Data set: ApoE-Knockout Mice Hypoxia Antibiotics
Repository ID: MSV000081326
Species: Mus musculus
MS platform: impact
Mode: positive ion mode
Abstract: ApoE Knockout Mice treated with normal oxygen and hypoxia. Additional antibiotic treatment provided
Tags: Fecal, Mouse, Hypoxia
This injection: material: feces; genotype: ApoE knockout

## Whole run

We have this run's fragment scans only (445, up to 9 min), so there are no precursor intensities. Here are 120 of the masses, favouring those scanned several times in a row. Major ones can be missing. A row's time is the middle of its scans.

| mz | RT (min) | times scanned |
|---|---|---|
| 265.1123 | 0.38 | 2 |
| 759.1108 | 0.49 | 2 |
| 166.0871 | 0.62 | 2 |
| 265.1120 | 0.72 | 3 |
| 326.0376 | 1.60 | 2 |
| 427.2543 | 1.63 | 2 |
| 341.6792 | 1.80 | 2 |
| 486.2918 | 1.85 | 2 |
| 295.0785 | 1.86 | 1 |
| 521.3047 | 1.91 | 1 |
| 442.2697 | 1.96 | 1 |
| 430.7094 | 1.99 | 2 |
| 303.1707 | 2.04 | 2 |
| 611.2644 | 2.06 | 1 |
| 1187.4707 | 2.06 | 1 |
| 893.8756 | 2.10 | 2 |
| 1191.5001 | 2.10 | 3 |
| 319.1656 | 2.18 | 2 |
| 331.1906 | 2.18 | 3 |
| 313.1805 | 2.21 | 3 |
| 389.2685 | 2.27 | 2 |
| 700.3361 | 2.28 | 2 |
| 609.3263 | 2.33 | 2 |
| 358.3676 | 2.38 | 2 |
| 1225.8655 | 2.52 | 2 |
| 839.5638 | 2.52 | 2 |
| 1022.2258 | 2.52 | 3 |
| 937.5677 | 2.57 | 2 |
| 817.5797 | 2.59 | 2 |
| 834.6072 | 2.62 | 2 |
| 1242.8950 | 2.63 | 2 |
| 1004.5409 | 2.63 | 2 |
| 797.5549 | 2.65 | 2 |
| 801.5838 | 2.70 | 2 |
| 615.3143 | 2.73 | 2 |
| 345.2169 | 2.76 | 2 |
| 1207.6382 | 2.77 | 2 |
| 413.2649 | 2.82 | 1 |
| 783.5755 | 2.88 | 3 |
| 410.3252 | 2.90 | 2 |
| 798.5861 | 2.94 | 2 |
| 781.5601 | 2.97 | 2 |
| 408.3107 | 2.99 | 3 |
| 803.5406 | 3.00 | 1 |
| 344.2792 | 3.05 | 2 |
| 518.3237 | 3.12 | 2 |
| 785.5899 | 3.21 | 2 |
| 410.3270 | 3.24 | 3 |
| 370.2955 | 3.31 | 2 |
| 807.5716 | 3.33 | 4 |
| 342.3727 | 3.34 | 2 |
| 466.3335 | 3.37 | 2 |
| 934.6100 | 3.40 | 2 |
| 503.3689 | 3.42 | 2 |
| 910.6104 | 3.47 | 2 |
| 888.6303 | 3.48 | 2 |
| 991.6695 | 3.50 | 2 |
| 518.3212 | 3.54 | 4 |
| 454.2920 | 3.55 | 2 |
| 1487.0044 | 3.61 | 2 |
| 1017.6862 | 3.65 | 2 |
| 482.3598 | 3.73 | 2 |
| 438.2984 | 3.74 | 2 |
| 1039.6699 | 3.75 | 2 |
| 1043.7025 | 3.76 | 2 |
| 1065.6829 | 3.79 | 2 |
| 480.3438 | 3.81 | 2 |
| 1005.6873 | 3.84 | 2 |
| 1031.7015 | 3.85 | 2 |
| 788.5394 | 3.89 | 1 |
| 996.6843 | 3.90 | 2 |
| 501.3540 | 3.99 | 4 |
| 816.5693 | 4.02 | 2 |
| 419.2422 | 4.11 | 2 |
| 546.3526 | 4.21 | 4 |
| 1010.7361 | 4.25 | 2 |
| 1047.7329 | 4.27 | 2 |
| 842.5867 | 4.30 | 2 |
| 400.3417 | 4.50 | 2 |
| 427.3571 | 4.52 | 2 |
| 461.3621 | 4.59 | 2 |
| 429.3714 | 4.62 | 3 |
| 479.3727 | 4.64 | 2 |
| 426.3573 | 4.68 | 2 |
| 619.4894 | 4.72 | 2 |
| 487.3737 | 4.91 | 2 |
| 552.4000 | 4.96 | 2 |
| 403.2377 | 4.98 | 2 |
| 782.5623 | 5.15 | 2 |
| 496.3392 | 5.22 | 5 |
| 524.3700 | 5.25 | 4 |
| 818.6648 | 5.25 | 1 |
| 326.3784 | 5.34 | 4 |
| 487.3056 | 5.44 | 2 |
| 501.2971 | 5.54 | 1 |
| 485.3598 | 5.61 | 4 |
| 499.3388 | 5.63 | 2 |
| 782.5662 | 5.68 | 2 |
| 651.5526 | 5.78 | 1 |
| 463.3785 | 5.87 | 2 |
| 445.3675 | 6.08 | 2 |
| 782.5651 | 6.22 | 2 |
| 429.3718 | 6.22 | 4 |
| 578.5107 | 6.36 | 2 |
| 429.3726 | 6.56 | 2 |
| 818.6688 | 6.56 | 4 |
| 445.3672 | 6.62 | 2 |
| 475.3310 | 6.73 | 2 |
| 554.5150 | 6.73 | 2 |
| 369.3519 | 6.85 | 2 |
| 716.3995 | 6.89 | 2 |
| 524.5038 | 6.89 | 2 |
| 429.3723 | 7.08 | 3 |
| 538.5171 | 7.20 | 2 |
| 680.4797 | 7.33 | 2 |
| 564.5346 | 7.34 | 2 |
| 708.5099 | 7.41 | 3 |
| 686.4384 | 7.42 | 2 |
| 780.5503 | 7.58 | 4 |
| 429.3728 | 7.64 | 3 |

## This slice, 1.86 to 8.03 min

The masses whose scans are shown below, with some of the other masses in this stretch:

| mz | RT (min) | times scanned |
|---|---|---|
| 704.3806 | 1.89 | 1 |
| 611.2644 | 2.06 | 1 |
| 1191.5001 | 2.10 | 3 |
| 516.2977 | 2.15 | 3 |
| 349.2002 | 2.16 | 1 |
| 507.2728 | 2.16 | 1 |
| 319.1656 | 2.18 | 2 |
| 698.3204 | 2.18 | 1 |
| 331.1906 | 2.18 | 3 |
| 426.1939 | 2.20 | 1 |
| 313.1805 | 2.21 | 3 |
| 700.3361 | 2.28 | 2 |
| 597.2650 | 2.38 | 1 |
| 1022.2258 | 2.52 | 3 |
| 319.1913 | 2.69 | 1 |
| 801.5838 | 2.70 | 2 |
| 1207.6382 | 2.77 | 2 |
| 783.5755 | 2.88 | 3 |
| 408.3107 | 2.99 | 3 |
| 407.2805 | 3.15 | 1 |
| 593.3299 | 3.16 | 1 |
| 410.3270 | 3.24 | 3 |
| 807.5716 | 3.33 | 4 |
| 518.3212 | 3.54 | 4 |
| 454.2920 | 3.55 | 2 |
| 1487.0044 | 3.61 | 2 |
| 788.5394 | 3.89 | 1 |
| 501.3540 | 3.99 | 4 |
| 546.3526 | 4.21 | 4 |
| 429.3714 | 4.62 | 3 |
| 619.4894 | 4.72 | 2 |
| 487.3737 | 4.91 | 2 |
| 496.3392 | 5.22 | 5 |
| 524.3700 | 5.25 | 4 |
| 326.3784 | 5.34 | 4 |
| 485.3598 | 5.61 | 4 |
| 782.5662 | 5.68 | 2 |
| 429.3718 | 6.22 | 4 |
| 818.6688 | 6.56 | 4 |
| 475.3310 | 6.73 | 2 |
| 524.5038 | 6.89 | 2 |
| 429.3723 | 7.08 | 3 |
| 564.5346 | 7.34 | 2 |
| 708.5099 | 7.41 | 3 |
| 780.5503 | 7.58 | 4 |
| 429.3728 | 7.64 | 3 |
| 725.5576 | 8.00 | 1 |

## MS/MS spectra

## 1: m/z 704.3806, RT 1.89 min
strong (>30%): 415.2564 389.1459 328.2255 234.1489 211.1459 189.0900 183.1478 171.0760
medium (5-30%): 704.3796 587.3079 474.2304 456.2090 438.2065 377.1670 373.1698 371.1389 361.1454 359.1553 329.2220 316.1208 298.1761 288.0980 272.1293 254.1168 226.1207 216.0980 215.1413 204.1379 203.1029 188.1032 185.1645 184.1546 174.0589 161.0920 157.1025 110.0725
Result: By mass alone: 161.0920 C6H13N2O3+, 157.1025 C12H13+. No formula scored well. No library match.

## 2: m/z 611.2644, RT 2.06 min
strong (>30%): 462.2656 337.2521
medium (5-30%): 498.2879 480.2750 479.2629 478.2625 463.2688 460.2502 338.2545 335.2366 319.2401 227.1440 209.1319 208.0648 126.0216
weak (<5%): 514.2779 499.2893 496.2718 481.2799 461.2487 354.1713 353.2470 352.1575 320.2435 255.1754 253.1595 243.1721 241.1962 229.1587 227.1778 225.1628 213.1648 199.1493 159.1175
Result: C26H47N2O10S2+; most likely C26H43NO10S2 as [M+NH4]+. No structure assigned. This scan alone may not settle the call.
Assigned peaks:
478.2625: C22H40NO10+
352.1575: C18H26NO4S+
227.1440: C16H19O+
208.0648: C7H14NO4S+
159.1175: C12H15+

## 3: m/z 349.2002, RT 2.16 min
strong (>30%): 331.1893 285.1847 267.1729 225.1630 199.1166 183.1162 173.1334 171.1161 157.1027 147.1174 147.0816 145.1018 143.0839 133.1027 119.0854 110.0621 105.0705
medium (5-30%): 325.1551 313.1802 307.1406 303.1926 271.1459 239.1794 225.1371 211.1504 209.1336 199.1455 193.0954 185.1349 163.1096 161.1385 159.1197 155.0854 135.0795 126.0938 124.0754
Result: [M+H]+ of C20H28O5; best candidate, uncertain: CC1C(O)CC23COC(=O)C2=CCCC3C1(C)CCC1COC(=O)C1.
Ranked candidates for C20H28O5 [M+H]+:
CC1C(O)CC23COC(=O)C2=CCCC3C1(C)CCC1COC(=O)C1: 0.55
not listed: 0.45
Assigned peaks:
331.1893: C20H27O4+
313.1802: C20H25O3+
285.1847: C19H25O2+
267.1729: C19H23O+
239.1794: C18H23+
225.1630: C17H21+
183.1162: C14H15+
173.1334: C13H17+
171.1161: C13H15+
157.1027: C12H13+
155.0854: C12H11+
147.1174: C11H15+
147.0816: C10H11O+
145.1018: C11H13+
135.0795: C9H11O+
133.1027: C10H13+
119.0854: C9H11+
105.0705: C8H9+

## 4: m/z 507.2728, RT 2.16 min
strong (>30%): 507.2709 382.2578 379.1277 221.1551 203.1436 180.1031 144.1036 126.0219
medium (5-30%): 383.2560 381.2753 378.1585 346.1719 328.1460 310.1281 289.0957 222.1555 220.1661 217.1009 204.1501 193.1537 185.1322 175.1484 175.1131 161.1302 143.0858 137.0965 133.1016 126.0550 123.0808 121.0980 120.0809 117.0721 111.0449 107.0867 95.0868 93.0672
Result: Ion formula probably C23H43N2O8S+.
Ranked candidates for C23H42N2O8S [M+H]+:
C[N+](C)(C)CC(CC(=O)[O-])OC(=O)CCCCCCCC=CCCCC(=O)NCCS(=O)(=O)O (in silico): 0.18
not listed: 0.82
Assigned peaks:
507.2709: C23H43N2O8S+ (precursor)
382.2578: C21H36NO5+
381.2753: C21H37N2O4+
379.1277: C15H25NO8S+•
378.1585: C16H28NO7S+
346.1719: C15H26N2O7+•
328.1460: C15H24N2O4S+•
289.0957: C9H21O8S+
221.1551: C14H21O2+
204.1501: C14H20O+•
203.1436: C14H19O+
193.1537: C8H21N2O3+
185.1322: C14H17+
180.1031: C10H14NO2+
175.1484: C13H19+
175.1131: C12H15O+
143.0858: C11H11+
137.0965: C9H13O+
133.1016: C10H13+
126.0550: C6H8NO2+
126.0219: C2H8NO3S+
123.0808: C8H11O+
121.0980: C4H13N2O2+
120.0809: C8H10N+
111.0449: C6H7O2+
107.0867: C8H11+
95.0868: C7H11+
93.0672: C2H9N2O2+

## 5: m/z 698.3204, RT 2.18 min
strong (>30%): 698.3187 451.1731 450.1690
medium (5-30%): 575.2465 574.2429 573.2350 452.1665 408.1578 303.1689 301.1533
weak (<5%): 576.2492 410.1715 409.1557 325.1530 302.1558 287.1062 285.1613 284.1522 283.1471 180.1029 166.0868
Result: C35H48N5O8S+; most likely C35H47N5O8S as [M+H]+. No structure assigned.
Ranked candidates for C35H47N5O8S [M+H]+:
C=CC1=C(C)C(Cc2[nH]c(Cc3[nH]c(CC4NC(=O)C(CC)=C4C)c(C)c3CCC(=O)O)c(CCC(=O)NCCS(=O)(=O)O)c2C)NC1=O (in silico): 0.15
not listed: 0.85
Assigned peaks:
698.3187: C35H48N5O8S+ (precursor)
452.1665: C24H26N3O4S+
180.1029: C10H14NO2+

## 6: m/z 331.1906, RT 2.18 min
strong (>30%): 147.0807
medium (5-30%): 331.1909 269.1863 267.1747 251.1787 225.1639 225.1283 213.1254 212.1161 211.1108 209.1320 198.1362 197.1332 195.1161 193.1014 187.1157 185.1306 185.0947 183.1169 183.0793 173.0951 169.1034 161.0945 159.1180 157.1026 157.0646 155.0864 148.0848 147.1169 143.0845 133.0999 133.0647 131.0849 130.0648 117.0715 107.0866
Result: C20H27O4+; most likely C20H26O4 as [M+H]+. No structure assigned.
Assigned peaks:
331.1909: C20H27O4+ (precursor)
267.1747: C19H23O+
251.1787: C19H23+
225.1639: C17H21+
225.1283: C16H17O+
211.1108: C15H15O+
209.1320: C16H17+
197.1332: C15H17+
195.1161: C15H15+
183.1169: C14H15+
173.0951: C12H13O+
159.1180: C12H15+
157.1026: C12H13+
157.0646: C11H9O+
155.0864: C12H11+
147.1169: C11H15+
147.0807: C10H11O+
133.0647: C9H9O+
131.0849: C10H11+
107.0866: C8H11+

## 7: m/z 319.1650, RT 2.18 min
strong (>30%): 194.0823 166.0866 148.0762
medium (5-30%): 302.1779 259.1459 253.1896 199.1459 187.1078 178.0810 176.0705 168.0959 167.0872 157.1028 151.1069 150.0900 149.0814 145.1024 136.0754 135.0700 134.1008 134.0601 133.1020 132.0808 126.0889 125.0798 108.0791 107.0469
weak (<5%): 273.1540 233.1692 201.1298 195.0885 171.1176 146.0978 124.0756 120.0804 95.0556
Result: Ion formula probably C17H23N2O4+.
Assigned peaks:
259.1459: C15H19N2O2+
199.1459: C10H19N2O2+
194.0823: C10H12NO3+
187.1078: C8H15N2O3+
176.0705: C10H10NO2+
171.1176: C13H15+
166.0866: C9H12NO2+
157.1028: C12H13+
151.1069: C5H15N2O3+
148.0762: C9H10NO+
146.0978: C10H12N+
145.1024: C11H13+
136.0754: C8H10NO+
134.0601: C8H8NO+
133.1020: C10H13+
132.0808: C9H10N+
124.0756: C7H10NO+
120.0804: C8H10N+

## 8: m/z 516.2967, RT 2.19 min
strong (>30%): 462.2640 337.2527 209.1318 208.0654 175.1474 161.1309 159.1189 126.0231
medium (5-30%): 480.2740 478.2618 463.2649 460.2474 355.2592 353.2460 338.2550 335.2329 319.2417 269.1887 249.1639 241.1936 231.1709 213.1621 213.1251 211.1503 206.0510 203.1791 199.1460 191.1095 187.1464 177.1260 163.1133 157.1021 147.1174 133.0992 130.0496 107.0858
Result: Likely taurohyocholic acid, CC(CCC(=O)NCCS(=O)(=O)O)C1CCC2C3C(O)C(O)C4CC(O)CCC4(C)C3CCC12C or a close isomer (C26H45NO7S, [M+H]+).
Ranked candidates for C26H45NO7S [M+H]+:
taurohyocholic acid, CC(CCC(=O)NCCS(=O)(=O)O)C1CCC2C3C(O)C(O)C4CC(O)CCC4(C)C3CCC12C: 0.26
CC(CCC(=O)NCCS(=O)(=O)O)C1CCC2C3(O)CCC4CC(O)CCC4(C)C3CC(O)C12C: 0.07
CC(CCC(=O)NCCS(=O)(=O)O)C1CCC2(O)C3C(O)CC4CC(O)CCC4(C)C3CCC12C: 0.05
not listed: 0.62
Assigned peaks:
460.2474: C23H40O7S+•
353.2460: C24H33O2+
337.2527: C24H33O+
319.2417: C24H31+
269.1887: C19H25O+
249.1639: C19H21+
209.1318: C16H17+
208.0654: C7H14NO4S+
203.1791: C15H23+
191.1095: C9H19O2S+
175.1474: C13H19+
163.1133: C11H15O+
157.1021: C12H13+
147.1174: C11H15+
130.0496: C5H8NO3+
126.0231: C2H8NO3S+
107.0858: C8H11+

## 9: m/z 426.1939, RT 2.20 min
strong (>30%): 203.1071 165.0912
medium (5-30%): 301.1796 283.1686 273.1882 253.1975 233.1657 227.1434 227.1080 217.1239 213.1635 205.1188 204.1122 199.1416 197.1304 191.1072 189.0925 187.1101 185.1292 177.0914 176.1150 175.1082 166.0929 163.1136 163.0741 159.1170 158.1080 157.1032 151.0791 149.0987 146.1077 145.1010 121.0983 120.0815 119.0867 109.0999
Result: Ion formula probably C21H32NO6S+.
Assigned peaks:
301.1796: C19H25O3+
283.1686: C19H23O2+
273.1882: C15H29O2S+
227.1434: C16H19O+
227.1080: C15H15O2+
217.1239: C14H17O2+
213.1635: C16H21+
203.1071: C13H15O2+
191.1072: C12H15O2+
189.0925: C12H13O2+
177.0914: C11H13O2+
165.0912: C10H13O2+
159.1170: C12H15+
151.0791: C6H15O2S+
149.0987: C7H17OS+
145.1010: C11H13+
120.0815: C8H10N+
119.0867: C9H11+

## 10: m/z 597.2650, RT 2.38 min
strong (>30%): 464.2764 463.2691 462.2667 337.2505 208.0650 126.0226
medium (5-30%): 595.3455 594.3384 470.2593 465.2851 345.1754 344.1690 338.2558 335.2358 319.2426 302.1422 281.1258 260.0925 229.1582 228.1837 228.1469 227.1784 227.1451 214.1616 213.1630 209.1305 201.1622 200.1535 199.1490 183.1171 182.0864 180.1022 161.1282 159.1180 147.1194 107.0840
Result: By mass alone: 159.1180 C12H15+. No formula scored well. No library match.

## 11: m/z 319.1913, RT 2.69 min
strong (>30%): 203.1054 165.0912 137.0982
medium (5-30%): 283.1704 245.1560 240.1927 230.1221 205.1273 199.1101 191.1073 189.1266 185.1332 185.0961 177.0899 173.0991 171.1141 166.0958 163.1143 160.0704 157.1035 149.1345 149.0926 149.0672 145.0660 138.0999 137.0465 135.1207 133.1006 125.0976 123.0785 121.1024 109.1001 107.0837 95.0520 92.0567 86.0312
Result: Ion formula probably C19H27O4+.

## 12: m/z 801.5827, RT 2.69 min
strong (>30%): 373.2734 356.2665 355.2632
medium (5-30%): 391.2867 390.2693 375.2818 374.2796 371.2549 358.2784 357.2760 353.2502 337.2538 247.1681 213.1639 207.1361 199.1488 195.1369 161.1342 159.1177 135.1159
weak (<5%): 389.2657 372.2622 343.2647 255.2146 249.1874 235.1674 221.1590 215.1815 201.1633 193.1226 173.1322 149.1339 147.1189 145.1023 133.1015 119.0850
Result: Ion formula probably C48H81O9+. This scan alone may not settle the call.
Ranked candidates for C48H80O9 [M+H]+:
CC(CCC(=O)O)C1CCC(C)C2C(O)CC3CC(OC(=O)CCC(C)C4CCC5C6C(O)CC7CC(O)CCC7(C)C6CC(O)C45C)CCC3(C)C2CC(O)C1: 0.25
not listed: 0.75
Assigned peaks:
391.2867: C24H39O4+
373.2734: C24H37O3+
355.2632: C24H35O2+
353.2502: C24H33O2+
337.2538: C24H33O+
247.1681: C16H23O2+
215.1815: C16H23+
213.1639: C16H21+
201.1633: C15H21+
199.1488: C15H19+
195.1369: C12H19O2+
173.1322: C13H17+
159.1177: C12H15+
135.1159: C10H15+
133.1015: C10H13+
119.0850: C9H11+

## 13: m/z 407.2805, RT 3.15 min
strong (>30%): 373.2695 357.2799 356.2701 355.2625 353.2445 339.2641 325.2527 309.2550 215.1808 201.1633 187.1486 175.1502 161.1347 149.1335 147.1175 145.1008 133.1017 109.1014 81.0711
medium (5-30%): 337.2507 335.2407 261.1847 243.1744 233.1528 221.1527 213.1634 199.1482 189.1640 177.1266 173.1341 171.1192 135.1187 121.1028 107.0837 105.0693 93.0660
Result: Ion formula probably C24H39O5+.
Assigned peaks:
325.2527: C23H33O+
261.1847: C17H25O2+
243.1744: C17H23O+
233.1528: C15H21O2+
221.1527: C14H21O2+
215.1808: C16H23+
213.1634: C16H21+
201.1633: C15H21+
199.1482: C15H19+
189.1640: C14H21+
187.1486: C14H19+
177.1266: C12H17O+
173.1341: C13H17+
149.1335: C11H17+
147.1175: C11H15+
145.1008: C11H13+
133.1017: C10H13+
109.1014: C8H13+
105.0693: C8H9+
81.0711: C6H9+

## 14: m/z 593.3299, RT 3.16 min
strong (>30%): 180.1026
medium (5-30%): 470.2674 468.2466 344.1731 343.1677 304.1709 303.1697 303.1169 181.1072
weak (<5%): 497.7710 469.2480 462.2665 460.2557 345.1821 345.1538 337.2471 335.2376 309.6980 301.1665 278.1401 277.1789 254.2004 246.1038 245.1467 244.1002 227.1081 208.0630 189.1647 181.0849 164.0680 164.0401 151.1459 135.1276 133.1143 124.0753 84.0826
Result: [M+H]+ of C33H44N4O6; best candidate, uncertain: Urobilinogen, CCC1=C(C)C(Cc2[nH]c(Cc3[nH]c(CC4NC(=O)C(C)=C4CC)c(C)c3CCC(=O)O)c(CCC(=O)O)c2C)NC1=O. Likely class: Tetrapyrroles and derivatives.
Ranked candidates for C33H44N4O6 [M+H]+:
Urobilinogen, CCC1=C(C)C(Cc2[nH]c(Cc3[nH]c(CC4NC(=O)C(C)=C4CC)c(C)c3CCC(=O)O)c(CCC(=O)O)c2C)NC1=O: 0.61
CCC1=C(C)C(Cc2[nH]c(Cc3[nH]c(CC4NC(=O)C(CC)=C4C)c(C)c3CCC(=O)O)c(CCC(=O)O)c2C)NC1=O: 0.06
not listed: 0.33
Assigned peaks:
303.1697: C17H23N2O3+
303.1169: C24H15+
180.1026: C10H14NO2+

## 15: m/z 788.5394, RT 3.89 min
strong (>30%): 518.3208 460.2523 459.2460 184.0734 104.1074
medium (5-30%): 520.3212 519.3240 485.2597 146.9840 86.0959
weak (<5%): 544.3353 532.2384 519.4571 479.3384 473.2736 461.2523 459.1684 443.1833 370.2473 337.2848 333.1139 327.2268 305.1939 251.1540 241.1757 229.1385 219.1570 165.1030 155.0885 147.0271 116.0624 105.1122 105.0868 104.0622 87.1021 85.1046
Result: By mass alone: 104.1074 C5H14NO+, 86.0959 C5H12N+. Often a marker: 104.1074 (choline); isomers are possible. No formula scored well. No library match.

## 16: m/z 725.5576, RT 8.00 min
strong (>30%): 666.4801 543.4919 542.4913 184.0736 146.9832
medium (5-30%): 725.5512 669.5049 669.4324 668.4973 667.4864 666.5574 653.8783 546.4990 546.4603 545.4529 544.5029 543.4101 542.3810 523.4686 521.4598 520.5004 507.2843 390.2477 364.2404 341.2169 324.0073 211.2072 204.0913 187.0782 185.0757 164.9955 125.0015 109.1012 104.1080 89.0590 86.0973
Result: Likely the lipid SM 36:4;O2 (C41H77N2O6P, [M+H]+).
Assigned peaks:
666.5574: C40H77NO4P+
546.4990: C32H69NO3P+
211.2072: C14H27O+
184.0736: C5H15NO4P+
164.9955: C4H6O5P+
146.9832: C4H4O4P+
109.1012: C8H13+
104.1080: C5H14NO+
86.0973: C5H12N+

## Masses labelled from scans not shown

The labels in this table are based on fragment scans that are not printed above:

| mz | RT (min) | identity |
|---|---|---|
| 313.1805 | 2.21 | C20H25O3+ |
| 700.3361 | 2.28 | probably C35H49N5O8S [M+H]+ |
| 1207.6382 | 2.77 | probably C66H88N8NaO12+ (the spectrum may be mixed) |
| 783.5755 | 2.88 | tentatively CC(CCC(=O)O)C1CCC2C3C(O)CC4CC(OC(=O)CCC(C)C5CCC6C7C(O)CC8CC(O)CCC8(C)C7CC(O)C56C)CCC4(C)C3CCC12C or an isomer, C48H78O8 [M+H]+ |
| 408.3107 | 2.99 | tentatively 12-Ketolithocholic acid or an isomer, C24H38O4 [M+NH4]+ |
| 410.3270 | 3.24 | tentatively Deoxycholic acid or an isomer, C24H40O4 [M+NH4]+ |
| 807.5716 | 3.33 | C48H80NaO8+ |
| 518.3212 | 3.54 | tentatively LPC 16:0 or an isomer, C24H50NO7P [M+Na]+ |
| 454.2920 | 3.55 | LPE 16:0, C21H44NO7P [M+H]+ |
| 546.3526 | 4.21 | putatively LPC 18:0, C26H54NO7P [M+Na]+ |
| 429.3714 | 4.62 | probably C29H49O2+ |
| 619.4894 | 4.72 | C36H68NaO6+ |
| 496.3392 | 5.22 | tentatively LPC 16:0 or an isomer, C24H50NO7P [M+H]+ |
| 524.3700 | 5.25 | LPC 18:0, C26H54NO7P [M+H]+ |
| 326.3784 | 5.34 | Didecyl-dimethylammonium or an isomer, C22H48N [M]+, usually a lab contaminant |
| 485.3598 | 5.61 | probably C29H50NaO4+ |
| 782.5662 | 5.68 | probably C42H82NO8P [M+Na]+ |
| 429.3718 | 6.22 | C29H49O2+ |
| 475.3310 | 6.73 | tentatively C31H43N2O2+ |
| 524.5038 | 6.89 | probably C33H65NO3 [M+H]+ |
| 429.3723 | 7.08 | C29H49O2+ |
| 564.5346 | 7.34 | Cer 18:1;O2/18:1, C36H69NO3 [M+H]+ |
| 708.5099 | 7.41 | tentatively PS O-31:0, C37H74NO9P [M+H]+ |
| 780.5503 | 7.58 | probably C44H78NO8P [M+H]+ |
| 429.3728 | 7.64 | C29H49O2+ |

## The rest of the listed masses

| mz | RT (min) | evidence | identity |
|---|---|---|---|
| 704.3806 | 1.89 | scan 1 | no label |
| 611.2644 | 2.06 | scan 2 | probably C26H43NO10S2 [M+NH4]+ |
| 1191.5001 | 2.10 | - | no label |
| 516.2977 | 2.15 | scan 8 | likely taurohyocholic acid or an isomer, C26H45NO7S [M+H]+ |
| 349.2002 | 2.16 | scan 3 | tentatively CC1C(O)CC23COC(=O)C2=CCCC3C1(C)CCC1COC(=O)C1, C20H28O5 [M+H]+ |
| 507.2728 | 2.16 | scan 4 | tentatively C23H43N2O8S+ |
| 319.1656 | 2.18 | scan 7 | tentatively C17H23N2O4+ |
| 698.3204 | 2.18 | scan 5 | probably C35H47N5O8S [M+H]+ |
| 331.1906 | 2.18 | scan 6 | probably C20H26O4 [M+H]+ |
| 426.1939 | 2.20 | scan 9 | tentatively C21H32NO6S+ |
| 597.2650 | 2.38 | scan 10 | no label |
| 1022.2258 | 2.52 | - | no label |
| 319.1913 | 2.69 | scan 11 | tentatively C19H27O4+ |
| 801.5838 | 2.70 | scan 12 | tentatively C48H81O9+ |
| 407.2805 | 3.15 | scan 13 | tentatively C24H39O5+ |
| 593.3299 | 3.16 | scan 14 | tentatively Urobilinogen, C33H44N4O6 [M+H]+ |
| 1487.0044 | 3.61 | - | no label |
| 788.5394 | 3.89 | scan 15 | no label |
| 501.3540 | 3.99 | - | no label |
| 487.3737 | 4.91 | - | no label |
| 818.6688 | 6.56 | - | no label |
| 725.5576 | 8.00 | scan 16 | likely SM 36:4;O2, C41H77N2O6P [M+H]+ |